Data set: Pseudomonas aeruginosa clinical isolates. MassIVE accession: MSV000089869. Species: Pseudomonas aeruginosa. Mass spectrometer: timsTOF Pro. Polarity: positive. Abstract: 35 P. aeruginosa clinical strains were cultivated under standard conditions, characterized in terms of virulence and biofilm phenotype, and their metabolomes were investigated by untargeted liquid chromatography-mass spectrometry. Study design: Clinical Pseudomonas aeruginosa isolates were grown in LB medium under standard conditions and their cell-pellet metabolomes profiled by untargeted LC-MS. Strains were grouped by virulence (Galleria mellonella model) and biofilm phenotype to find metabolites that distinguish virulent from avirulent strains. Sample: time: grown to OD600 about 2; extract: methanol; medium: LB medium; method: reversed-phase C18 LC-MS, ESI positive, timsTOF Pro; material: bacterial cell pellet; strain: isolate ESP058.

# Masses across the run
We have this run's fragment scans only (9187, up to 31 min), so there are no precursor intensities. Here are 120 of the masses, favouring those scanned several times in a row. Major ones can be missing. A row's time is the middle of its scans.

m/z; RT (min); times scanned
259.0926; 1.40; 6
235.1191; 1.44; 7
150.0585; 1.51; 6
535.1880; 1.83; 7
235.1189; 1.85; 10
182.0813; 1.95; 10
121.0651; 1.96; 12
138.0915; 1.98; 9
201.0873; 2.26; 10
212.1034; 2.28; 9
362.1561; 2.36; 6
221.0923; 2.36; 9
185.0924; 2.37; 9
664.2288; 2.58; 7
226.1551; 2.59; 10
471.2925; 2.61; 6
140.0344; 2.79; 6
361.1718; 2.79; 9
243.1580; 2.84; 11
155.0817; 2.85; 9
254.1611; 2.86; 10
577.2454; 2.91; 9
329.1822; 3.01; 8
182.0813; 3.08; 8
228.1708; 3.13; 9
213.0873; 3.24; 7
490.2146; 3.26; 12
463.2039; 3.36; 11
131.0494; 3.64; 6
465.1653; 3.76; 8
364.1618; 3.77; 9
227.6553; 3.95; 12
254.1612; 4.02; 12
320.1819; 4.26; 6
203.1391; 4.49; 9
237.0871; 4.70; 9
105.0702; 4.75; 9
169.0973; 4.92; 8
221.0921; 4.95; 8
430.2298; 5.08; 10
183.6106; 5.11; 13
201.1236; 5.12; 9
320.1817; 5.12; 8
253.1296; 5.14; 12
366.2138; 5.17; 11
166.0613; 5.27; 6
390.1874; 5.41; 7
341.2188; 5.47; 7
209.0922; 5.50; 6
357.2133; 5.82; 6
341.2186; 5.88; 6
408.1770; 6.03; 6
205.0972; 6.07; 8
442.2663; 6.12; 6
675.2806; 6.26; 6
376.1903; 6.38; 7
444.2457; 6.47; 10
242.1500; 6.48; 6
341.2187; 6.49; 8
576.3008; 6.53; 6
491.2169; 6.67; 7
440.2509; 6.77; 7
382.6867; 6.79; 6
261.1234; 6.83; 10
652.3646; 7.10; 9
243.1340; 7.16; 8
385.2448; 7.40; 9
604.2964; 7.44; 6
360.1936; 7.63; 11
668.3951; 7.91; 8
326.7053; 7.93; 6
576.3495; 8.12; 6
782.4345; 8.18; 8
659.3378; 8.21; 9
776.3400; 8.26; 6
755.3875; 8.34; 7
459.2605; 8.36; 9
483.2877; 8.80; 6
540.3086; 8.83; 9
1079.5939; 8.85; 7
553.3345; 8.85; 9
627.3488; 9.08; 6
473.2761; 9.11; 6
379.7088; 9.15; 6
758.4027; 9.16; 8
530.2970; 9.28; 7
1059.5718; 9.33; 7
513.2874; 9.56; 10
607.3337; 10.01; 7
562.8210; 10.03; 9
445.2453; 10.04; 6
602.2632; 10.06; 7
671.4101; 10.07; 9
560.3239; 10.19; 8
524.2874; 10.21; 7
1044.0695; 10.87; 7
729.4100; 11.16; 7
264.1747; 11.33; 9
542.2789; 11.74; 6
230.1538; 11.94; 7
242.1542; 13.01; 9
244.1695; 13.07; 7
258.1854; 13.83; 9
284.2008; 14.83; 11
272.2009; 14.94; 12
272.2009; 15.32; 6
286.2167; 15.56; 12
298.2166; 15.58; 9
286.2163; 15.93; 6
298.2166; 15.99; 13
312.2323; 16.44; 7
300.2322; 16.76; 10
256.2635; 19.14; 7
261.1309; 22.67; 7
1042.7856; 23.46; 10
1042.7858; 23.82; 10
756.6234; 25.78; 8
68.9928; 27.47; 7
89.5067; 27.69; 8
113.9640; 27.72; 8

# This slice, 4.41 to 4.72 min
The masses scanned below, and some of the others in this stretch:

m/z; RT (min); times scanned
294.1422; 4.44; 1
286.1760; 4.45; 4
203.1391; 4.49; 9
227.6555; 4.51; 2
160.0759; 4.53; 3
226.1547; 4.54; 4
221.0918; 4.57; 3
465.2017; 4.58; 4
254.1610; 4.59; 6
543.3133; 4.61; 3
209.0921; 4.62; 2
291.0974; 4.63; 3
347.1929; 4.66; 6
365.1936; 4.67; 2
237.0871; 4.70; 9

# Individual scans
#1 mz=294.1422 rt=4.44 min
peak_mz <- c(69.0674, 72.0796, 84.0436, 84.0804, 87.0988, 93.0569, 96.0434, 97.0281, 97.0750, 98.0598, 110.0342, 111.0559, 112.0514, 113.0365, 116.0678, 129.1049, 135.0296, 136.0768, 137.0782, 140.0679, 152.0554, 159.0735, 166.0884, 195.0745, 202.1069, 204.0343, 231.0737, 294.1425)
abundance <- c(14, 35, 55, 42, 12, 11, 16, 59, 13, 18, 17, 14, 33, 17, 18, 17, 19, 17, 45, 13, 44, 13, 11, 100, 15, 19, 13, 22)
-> Tentative composition C12H21N3NaO4+. This scan alone may not settle the call.
Possible structures for C12H21N3O4 [M+Na]+ (probability):
- Val-Pro-Gly, CC(C)C(N)C(=O)N1CCCC1C(=O)NCC(=O)O 0.09
- C=C(NC(=O)C(N)CC(C)C)C(=O)NC(C)C(=O)O (in silico) 0.04
- other 0.87
Peak assignments:
- 84.0436 C4H6NO+
- 84.0804 C5H10N+
- 93.0569 C6H7N+•
- 97.0281 C5H5O2+ (C7H16N3NaO2 lost)
- 98.0598 C5H8NO+ (C7H13N2NaO3 lost)
- 110.0342 C4H4N3O+ (C8H17NaO3 lost)
- 111.0559 C5H7N2O+ (C7H14NNaO3 lost)
- 112.0514 C4H6N3O+ (C8H15NaO3 lost)
- 140.0679 C5H11NNaO2+ (C7H10N2O2 lost)
- 159.0735 C4H12N2NaO3+ (C8H9NO lost)
- 195.0745 C7H12N2NaO3+ (C5H9NO lost)
- 202.1069 C9H16NO4+ (C3H5N2Na lost)
- 294.1425 precursor

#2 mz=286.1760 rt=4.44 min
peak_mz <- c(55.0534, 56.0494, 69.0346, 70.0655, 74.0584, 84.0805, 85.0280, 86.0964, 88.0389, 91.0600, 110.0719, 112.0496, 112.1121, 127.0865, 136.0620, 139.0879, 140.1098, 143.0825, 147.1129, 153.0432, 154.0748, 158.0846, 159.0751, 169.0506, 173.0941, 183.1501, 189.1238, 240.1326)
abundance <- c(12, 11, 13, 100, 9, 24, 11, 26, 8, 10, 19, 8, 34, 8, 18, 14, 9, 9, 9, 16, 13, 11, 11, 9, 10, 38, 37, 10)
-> Tentative composition C13H24N3O4+.
Possible structures for C13H23N3O4 [M+H]+ (probability):
- Pro-Ile-Gly, CCC(C)C(NC(=O)C1CCCN1)C(=O)NCC(=O)O 0.14
- Pro-Gly-Ile, CCC(C)C(NC(=O)CNC(=O)C1CCCN1)C(=O)O 0.09
- other 0.77
Peak assignments:
- 55.0534 C4H7+
- 56.0494 C3H6N+
- 70.0655 C4H8N+
- 84.0805 C5H10N+
- 85.0280 C4H5O2+
- 86.0964 C5H12N+
- 88.0389 C3H6NO2+ (C10H18N2O2 lost)
- 110.0719 C5H8N3+ (C8H16O4 lost)
- 112.1121 C7H14N+ (C6H10N2O4 lost)
- 127.0865 C6H11N2O+ (C7H13NO3 lost)
- 143.0825 C6H11N2O2+ (C7H13NO2 lost)
- 147.1129 C6H15N2O2+ (C7H9NO2 lost)
- 153.0432 C7H7NO3+•
- 154.0748 C7H10N2O2+•
- 158.0846 C10H10N2+•
- 169.0506 C8H9O4+ (C5H15N3 lost)
- 183.1501 C10H19N2O+ (C3H5NO3 lost)
- 189.1238 C8H17N2O3+ (C5H7NO lost)

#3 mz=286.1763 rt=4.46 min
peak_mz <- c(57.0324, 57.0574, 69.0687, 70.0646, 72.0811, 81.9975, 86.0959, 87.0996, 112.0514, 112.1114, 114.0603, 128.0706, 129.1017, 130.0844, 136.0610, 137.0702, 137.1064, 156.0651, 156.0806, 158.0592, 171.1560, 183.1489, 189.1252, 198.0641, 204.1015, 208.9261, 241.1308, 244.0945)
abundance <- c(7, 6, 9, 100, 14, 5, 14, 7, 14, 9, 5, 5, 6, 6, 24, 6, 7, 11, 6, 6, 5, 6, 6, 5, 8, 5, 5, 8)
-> Likely formula C13H23N3O4 ([M+H]+, ion C13H24N3O4+). Likely class: Carboxylic acids and derivatives.
Possible structures for C13H23N3O4 [M+H]+ (probability):
- Pro-Gly-Ile, CCC(C)C(NC(=O)CNC(=O)C1CCCN1)C(=O)O 0.14
- Pro-Ile-Gly, CCC(C)C(NC(=O)C1CCCN1)C(=O)NCC(=O)O 0.08
- Leu-Pro-Gly, CC(C)CC(N)C(=O)N1CCCC1C(=O)NCC(=O)O 0.08
- other 0.70
Peak assignments:
- 70.0646 C4H8N+
- 72.0811 C4H10N+
- 86.0959 C5H12N+
- 112.0514 C4H6N3O+ (C9H18O3 lost)
- 112.1114 C7H14N+ (C6H10N2O4 lost)
- 128.0706 C6H10NO2+ (C7H14N2O2 lost)
- 129.1017 C6H13N2O+ (C7H11NO3 lost)
- 136.0610 C4H10NO4+ (C9H14N2 lost)
- 137.0702 C7H9N2O+ (C6H15NO3 lost)
- 156.0651 C7H10NO3+ (C6H14N2O lost)
- 156.0806 C11H10N+
- 183.1489 C10H19N2O+ (C3H5NO3 lost)
- 204.1015 C12H14NO2+

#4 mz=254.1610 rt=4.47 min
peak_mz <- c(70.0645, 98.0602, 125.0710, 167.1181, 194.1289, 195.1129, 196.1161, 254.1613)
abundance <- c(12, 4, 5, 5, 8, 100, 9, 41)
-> Tentatively Verpacamide A, NC(N)=NCCCC1NC(=O)C2CCCN2C1=O or a related isomer (C11H19N5O2, [M+H]+). Likely class: Carboxylic acids and derivatives.
Peak assignments:
- 70.0645 C4H8N+ (C7H12N4O2 lost)
- 98.0602 C5H8NO+ (C6H12N4O lost)
- 125.0710 C6H9N2O+ (C5H11N3O lost)
- 167.1181 C9H15N2O+ (C2H5N3O lost)
- 194.1289 C10H16N3O+ (CH4N2O lost)
- 195.1129 C10H15N2O2+ (CH5N3 lost)
- 254.1613 precursor

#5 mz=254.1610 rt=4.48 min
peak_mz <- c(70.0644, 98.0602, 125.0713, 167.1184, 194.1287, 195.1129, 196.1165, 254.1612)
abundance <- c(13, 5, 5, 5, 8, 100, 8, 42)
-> Tentatively Verpacamide A, NC(N)=NCCCC1NC(=O)C2CCCN2C1=O or a related isomer (C11H19N5O2, [M+H]+). Likely class: Carboxylic acids and derivatives.
Peak assignments:
- 70.0644 C4H8N+ (C7H12N4O2 lost)
- 98.0602 C5H8NO+ (C6H12N4O lost)
- 125.0713 C6H9N2O+ (C5H11N3O lost)
- 167.1184 C9H15N2O+ (C2H5N3O lost)
- 194.1287 C10H16N3O+ (CH4N2O lost)
- 195.1129 C10H15N2O2+ (CH5N3 lost)
- 254.1612 precursor

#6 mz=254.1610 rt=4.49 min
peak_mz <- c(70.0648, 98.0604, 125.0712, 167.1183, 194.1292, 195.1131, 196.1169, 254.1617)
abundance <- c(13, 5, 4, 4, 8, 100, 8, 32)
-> Tentatively Verpacamide A, NC(N)=NCCCC1NC(=O)C2CCCN2C1=O or a related isomer (C11H19N5O2, [M+H]+). Likely class: Carboxylic acids and derivatives.
Peak assignments:
- 70.0648 C4H8N+ (C7H12N4O2 lost)
- 98.0604 C5H8NO+ (C6H12N4O lost)
- 125.0712 C6H9N2O+ (C5H11N3O lost)
- 167.1183 C9H15N2O+ (C2H5N3O lost)
- 194.1292 C10H16N3O+ (CH4N2O lost)
- 195.1131 C10H15N2O2+ (CH5N3 lost)
- 254.1617 precursor

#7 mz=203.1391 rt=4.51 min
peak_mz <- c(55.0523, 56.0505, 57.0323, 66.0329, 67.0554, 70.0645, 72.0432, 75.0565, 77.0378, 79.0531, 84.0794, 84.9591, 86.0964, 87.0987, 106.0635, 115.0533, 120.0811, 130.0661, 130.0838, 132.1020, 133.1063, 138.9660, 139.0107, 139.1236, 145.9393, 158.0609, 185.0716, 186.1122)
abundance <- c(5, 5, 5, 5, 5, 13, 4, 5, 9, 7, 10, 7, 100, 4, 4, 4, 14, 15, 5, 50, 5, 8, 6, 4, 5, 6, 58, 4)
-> Likely formula C9H18N2O3 ([M+H]+, ion C9H19N2O3+). Likely class: Carboxylic acids and derivatives.
Possible structures for C9H18N2O3 [M+H]+ (probability):
- H-Beta-Ala-Leu-OH, CC(C)CC(NC(=O)CCN)C(=O)O 0.14
- Ala-Leu, CC(C)CC(NC(=O)C(C)N)C(=O)O 0.14
- Ala-Ile, CCC(C)C(NC(=O)C(C)N)C(=O)O 0.09
- other 0.63
Peak assignments:
- 56.0505 C3H6N+ (C6H13NO3 lost)
- 70.0645 C4H8N+ (C5H11NO3 lost)
- 77.0378 C6H5+
- 86.0964 C5H12N+ (C4H7NO3 lost)
- 120.0811 C8H10N+
- 132.1020 C6H14NO2+ (C3H5NO lost)
- 139.1236 C8H15N2+ (CH2O2 + H2O lost)
- 186.1122 C9H16NO3+ (NH3 lost)

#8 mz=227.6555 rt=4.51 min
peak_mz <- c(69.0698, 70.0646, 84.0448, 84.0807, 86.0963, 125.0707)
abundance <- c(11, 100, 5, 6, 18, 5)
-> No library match. No formula scored well.

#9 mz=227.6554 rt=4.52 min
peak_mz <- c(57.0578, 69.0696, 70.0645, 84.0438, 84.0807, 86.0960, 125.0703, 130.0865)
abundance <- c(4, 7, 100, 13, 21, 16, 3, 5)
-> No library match. No formula scored well.

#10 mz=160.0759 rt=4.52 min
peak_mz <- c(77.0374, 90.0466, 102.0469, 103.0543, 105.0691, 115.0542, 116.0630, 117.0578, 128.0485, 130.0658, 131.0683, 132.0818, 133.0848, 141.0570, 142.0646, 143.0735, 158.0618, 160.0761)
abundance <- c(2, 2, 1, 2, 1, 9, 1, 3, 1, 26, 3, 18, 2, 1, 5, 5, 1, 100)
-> Tentatively quinolin-4-ylmethanol, OCc1ccnc2ccccc12 (C10H9NO, [M+H]+). Likely class: Quinolines and derivatives.
Possible structures for C10H9NO [M+H]+ (probability):
- quinolin-4-ylmethanol, OCc1ccnc2ccccc12 0.60
- other 0.40
Peak assignments:
- 103.0543 C8H7+ (C2H3NO lost)
- 115.0542 C9H7+ (CH3NO lost)
- 117.0578 C8H7N+•
- 130.0658 C9H8N+ (CH2O lost)
- 132.0818 C9H10N+ (CO lost)
- 142.0646 C10H8N+ (H2O lost)
- 143.0735 C10H9N+•
- 160.0761 precursor

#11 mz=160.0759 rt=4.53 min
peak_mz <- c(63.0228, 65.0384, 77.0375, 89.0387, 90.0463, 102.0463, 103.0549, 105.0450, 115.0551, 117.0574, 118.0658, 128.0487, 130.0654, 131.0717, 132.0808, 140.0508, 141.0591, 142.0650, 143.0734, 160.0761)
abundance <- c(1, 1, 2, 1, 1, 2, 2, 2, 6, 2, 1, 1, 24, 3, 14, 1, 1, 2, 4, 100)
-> Tentatively quinolin-4-ylmethanol, OCc1ccnc2ccccc12 (C10H9NO, [M+H]+). Likely class: Quinolines and derivatives.
Possible structures for C10H9NO [M+H]+ (probability):
- quinolin-4-ylmethanol, OCc1ccnc2ccccc12 0.60
- other 0.40
Peak assignments:
- 65.0384 C5H5+ (C5H5NO lost)
- 89.0387 C7H5+ (C3H5NO lost)
- 103.0549 C8H7+ (C2H3NO lost)
- 115.0551 C9H7+ (CH3NO lost)
- 118.0658 C8H8N+ (C2H2O lost)
- 130.0654 C9H8N+ (CH2O lost)
- 132.0808 C9H10N+ (CO lost)
- 142.0650 C10H8N+ (H2O lost)
- 143.0734 C10H9N+•
- 160.0761 precursor

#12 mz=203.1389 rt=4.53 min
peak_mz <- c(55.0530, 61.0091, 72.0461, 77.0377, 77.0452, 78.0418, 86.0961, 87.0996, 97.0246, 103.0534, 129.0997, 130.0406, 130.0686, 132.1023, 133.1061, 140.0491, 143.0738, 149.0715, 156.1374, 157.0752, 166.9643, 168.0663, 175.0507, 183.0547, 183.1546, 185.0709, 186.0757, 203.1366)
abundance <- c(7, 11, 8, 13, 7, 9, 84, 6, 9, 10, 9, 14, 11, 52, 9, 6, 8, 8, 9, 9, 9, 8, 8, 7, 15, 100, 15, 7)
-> Likely formula C9H18N2O3 ([M+H]+, ion C9H19N2O3+).

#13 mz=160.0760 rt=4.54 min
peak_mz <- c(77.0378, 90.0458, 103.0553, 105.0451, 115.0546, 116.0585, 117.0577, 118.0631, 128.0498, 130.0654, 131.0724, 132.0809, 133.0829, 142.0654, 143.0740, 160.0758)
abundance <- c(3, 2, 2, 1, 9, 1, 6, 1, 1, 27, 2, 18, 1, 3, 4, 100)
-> Tentatively quinolin-4-ylmethanol, OCc1ccnc2ccccc12 (C10H9NO, [M+H]+). Likely class: Quinolines and derivatives.
Possible structures for C10H9NO [M+H]+ (probability):
- quinolin-4-ylmethanol, OCc1ccnc2ccccc12 0.60
- other 0.40
Peak assignments:
- 77.0378 C6H5+ (C4H5NO lost)
- 103.0553 C8H7+ (C2H3NO lost)
- 115.0546 C9H7+ (CH3NO lost)
- 117.0577 C8H7N+•
- 128.0498 C9H6N+ (CH4O lost)
- 130.0654 C9H8N+ (CH2O lost)
- 132.0809 C9H10N+ (CO lost)
- 142.0654 C10H8N+ (H2O lost)
- 143.0740 C10H9N+•
- 160.0758 precursor

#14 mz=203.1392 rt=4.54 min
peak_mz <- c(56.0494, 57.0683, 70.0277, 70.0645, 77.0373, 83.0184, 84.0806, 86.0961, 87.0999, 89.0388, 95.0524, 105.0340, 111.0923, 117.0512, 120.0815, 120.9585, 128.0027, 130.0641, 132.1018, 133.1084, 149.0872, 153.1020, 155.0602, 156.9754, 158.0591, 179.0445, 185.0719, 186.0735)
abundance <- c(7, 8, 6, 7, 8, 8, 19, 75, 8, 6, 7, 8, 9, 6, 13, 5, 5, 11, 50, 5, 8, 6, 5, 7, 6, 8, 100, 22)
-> Likely formula C9H18N2O3 ([M+H]+, ion C9H19N2O3+). Likely class: Carboxylic acids and derivatives.
Peak assignments:
- 56.0494 C3H6N+ (C6H13NO3 lost)
- 70.0645 C4H8N+ (C5H11NO3 lost)
- 84.0806 C5H10N+ (C4H9NO3 lost)
- 86.0961 C5H12N+ (C4H7NO3 lost)
- 89.0388 C7H5+
- 105.0340 C7H5O+
- 111.0923 C6H11N2+ (C3H8O3 lost)
- 120.0815 C8H10N+
- 132.1018 C6H14NO2+ (C3H5NO lost)
- 153.1020 C8H13N2O+

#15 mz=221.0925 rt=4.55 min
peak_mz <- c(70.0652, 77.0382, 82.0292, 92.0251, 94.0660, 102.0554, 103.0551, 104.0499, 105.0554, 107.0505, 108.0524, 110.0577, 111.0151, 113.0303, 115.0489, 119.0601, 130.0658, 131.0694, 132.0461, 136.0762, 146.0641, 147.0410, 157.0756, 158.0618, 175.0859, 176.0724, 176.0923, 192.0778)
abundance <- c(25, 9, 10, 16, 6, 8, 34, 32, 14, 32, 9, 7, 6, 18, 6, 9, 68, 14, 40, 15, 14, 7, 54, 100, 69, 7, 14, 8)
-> Likely formula C11H12N2O3 ([M+H]+, ion C11H13N2O3+). Likely class: Indoles and derivatives.
Possible structures for C11H12N2O3 [M+H]+ (probability):
- Oxindolylalanine, NC(CC1C(=O)Nc2ccccc21)C(=O)O 0.21
- 2-amino-3-(3-hydroxyindol-3-yl)propanoic acid, NC(CC1(O)C=Nc2ccccc21)C(=O)O 0.05
- 2-(3-amino-2-oxo-3,4-dihydro-1H-quinolin-4-yl)acetic acid, NC1C(=O)Nc2ccccc2C1CC(=O)O 0.04
- NC1CC2(O)C(O)c3ccccc3N2C1=O (in silico) 0.03
- other 0.67
Peak assignments:
- 70.0652 C4H8N+ (C7H5NO3 lost)
- 77.0382 C6H5+ (C5H8N2O3 lost)
- 82.0292 C4H4NO+ (C7H9NO2 lost)
- 92.0251 C6H4O+•
- 94.0660 C6H8N+ (C5H5NO3 lost)
- 102.0554 C4H8NO2+ (C7H5NO lost)
- 103.0551 C8H7+ (C3H6N2O3 lost)
- 104.0499 C7H6N+ (C4H7NO3 lost)
- 119.0601 C7H7N2+ (C4H6O3 lost)
- 130.0658 C9H8N+ (C2H5NO3 lost)
- 136.0762 C8H10NO+ (C3H3NO2 lost)
- 157.0756 C10H9N2+ (CH2O2 + H2O lost)
- 175.0859 C10H11N2O+ (CH2O2 lost)

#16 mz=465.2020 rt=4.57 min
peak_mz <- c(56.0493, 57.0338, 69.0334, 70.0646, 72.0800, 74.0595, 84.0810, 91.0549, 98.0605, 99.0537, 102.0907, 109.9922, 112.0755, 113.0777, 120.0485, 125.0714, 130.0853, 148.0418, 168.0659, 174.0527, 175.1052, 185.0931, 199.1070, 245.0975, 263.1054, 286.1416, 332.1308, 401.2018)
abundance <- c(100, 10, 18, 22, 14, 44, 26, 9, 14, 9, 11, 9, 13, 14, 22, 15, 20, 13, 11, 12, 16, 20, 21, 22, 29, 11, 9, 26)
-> Likely formula C18H32N4O8S ([M+H]+, ion C18H33N4O8S+). Likely class: Polypeptides. This scan alone may not settle the call.
Possible structures for C18H32N4O8S [M+H]+ (probability):
- CC(O)C(N)C(=O)NC(C(=O)NC(CCS(C)=O)C(=O)N1CCCC1C(=O)O)C(C)O (in silico) 0.11
- other 0.89
Peak assignments:
- 56.0493 C3H6N+
- 57.0338 C3H5O+
- 69.0334 C4H5O+
- 70.0646 C4H8N+
- 72.0800 C4H10N+
- 74.0595 C3H8NO+
- 84.0810 C5H10N+
- 91.0549 C7H7+
- 98.0605 C5H8NO+
- 102.0907 C5H12NO+
- 112.0755 C6H10NO+
- 120.0485 C4H10NOS+
- 125.0714 C6H9N2O+
- 168.0659 C8H10NO3+
- 185.0931 C8H13N2O3+
- 199.1070 C9H15N2O3+
- 263.1054 C10H19N2O4S+
- 401.2018 C17H29N4O7+ (CH4OS lost)

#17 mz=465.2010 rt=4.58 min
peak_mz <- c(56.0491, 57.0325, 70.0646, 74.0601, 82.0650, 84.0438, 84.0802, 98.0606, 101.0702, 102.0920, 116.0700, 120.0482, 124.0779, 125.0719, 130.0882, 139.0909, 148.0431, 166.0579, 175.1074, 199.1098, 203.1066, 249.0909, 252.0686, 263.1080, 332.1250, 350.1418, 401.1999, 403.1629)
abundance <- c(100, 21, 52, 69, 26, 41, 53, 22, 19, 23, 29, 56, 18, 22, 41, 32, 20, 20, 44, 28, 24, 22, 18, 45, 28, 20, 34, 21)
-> Likely formula C18H32N4O8S ([M+H]+, ion C18H33N4O8S+). Likely class: Polypeptides. This scan alone may not settle the call.
Possible structures for C18H32N4O8S [M+H]+ (probability):
- CC(O)C(N)C(=O)NC(C(=O)NC(CCS(C)=O)C(=O)N1CCCC1C(=O)O)C(C)O (in silico) 0.11
- other 0.89
Peak assignments:
- 56.0491 C3H6N+
- 70.0646 C4H8N+
- 74.0601 C3H8NO+
- 82.0650 C5H8N+
- 84.0438 C4H6NO+
- 84.0802 C5H10N+
- 98.0606 C5H8NO+
- 101.0702 C4H9N2O+
- 102.0920 C5H12NO+
- 116.0700 C5H10NO2+
- 120.0482 C4H10NOS+
- 125.0719 C6H9N2O+
- 148.0431 C5H10NO2S+
- 175.1074 C7H15N2O3+
- 199.1098 C12H13N3+•
- 203.1066 C13H15O2+
- 252.0686 C12H14NO3S+
- 332.1250 C16H18N3O5+
- 350.1418 C16H22N4O3S+•

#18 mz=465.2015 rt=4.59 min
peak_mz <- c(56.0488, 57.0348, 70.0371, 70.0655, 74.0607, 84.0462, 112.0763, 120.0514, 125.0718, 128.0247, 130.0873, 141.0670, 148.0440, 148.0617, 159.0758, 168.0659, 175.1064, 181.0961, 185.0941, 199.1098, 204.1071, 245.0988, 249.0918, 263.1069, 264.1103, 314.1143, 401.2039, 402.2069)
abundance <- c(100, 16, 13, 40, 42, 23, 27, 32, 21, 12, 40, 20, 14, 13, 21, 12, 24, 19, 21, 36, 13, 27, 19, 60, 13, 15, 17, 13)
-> Likely formula C18H32N4O8S ([M+H]+, ion C18H33N4O8S+). Likely class: Polypeptides. This scan alone may not settle the call.
Possible structures for C18H32N4O8S [M+H]+ (probability):
- CC(O)C(N)C(=O)NC(C(=O)NC(CCS(C)=O)C(=O)N1CCCC1C(=O)O)C(C)O (in silico) 0.12
- other 0.88
Peak assignments:
- 56.0488 C3H6N+
- 70.0655 C4H8N+
- 74.0607 C3H8NO+
- 112.0763 C6H10NO+
- 125.0718 C6H9N2O+
- 130.0873 C6H12NO2+
- 141.0670 C6H9N2O2+
- 159.0758 C6H11N2O3+
- 168.0659 C8H10NO3+
- 185.0941 C11H11N3+•
- 199.1098 C12H13N3+•
- 263.1069 C10H19N2O4S+
- 314.1143 C16H16N3O4+
- 401.2039 C17H29N4O7+ (CH4OS lost)

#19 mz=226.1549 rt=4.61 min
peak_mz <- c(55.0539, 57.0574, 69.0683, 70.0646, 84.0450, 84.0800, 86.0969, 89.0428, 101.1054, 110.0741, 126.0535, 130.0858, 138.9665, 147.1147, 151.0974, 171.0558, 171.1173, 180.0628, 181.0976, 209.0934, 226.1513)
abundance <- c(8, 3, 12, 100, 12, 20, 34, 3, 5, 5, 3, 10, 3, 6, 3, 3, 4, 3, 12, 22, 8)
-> Tentative composition C11H20N3O2+. Another ion of the same compound would help confirm this.
Peak assignments:
- 55.0539 C4H7+ (C7H13N3O2 lost)
- 70.0646 C4H8N+ (C7H12N2O2 lost)
- 84.0450 C4H6NO+ (C7H14N2O lost)
- 84.0800 C5H10N+ (C6H10N2O2 lost)
- 86.0969 C5H12N+ (C6H8N2O2 lost)
- 130.0858 C6H12NO2+ (C5H8N2 lost)
- 181.0976 C9H13N2O2+ (C2H7N lost)

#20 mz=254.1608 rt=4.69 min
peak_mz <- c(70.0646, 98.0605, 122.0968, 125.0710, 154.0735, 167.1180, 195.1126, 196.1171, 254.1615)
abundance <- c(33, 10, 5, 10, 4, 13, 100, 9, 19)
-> Tentatively Verpacamide A, NC(N)=NCCCC1NC(=O)C2CCCN2C1=O or a related isomer (C11H19N5O2, [M+H]+). Likely class: Carboxylic acids and derivatives.
Peak assignments:
- 70.0646 C4H8N+ (C7H12N4O2 lost)
- 98.0605 C5H8NO+ (C6H12N4O lost)
- 122.0968 C8H12N+ (C3H8N4O2 lost)
- 125.0710 C6H9N2O+ (C5H11N3O lost)
- 167.1180 C9H15N2O+ (C2H5N3O lost)
- 195.1126 C10H15N2O2+ (CH5N3 lost)
- 254.1615 precursor

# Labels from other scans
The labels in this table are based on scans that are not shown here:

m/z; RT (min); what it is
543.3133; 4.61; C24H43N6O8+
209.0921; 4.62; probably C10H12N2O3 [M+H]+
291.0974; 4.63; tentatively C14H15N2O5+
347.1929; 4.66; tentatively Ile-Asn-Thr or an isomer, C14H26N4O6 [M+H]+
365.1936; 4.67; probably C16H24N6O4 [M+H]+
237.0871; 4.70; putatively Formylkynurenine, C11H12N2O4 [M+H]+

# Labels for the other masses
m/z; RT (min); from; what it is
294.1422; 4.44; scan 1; tentatively C12H21N3NaO4+
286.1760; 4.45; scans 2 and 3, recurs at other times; probably C13H23N3O4 [M+H]+ (perhaps background, or a peak's tail)
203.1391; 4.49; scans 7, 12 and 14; probably C9H18N2O3 [M+H]+
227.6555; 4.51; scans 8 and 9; unknown
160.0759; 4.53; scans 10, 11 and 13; tentatively quinolin-4-ylmethanol, C10H9NO [M+H]+
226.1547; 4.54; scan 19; tentatively C11H20N3O2+
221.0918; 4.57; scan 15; probably C11H12N2O3 [M+H]+
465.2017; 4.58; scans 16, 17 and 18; probably C18H32N4O8S [M+H]+
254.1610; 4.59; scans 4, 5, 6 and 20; tentatively Verpacamide A or an isomer, C11H19N5O2 [M+H]+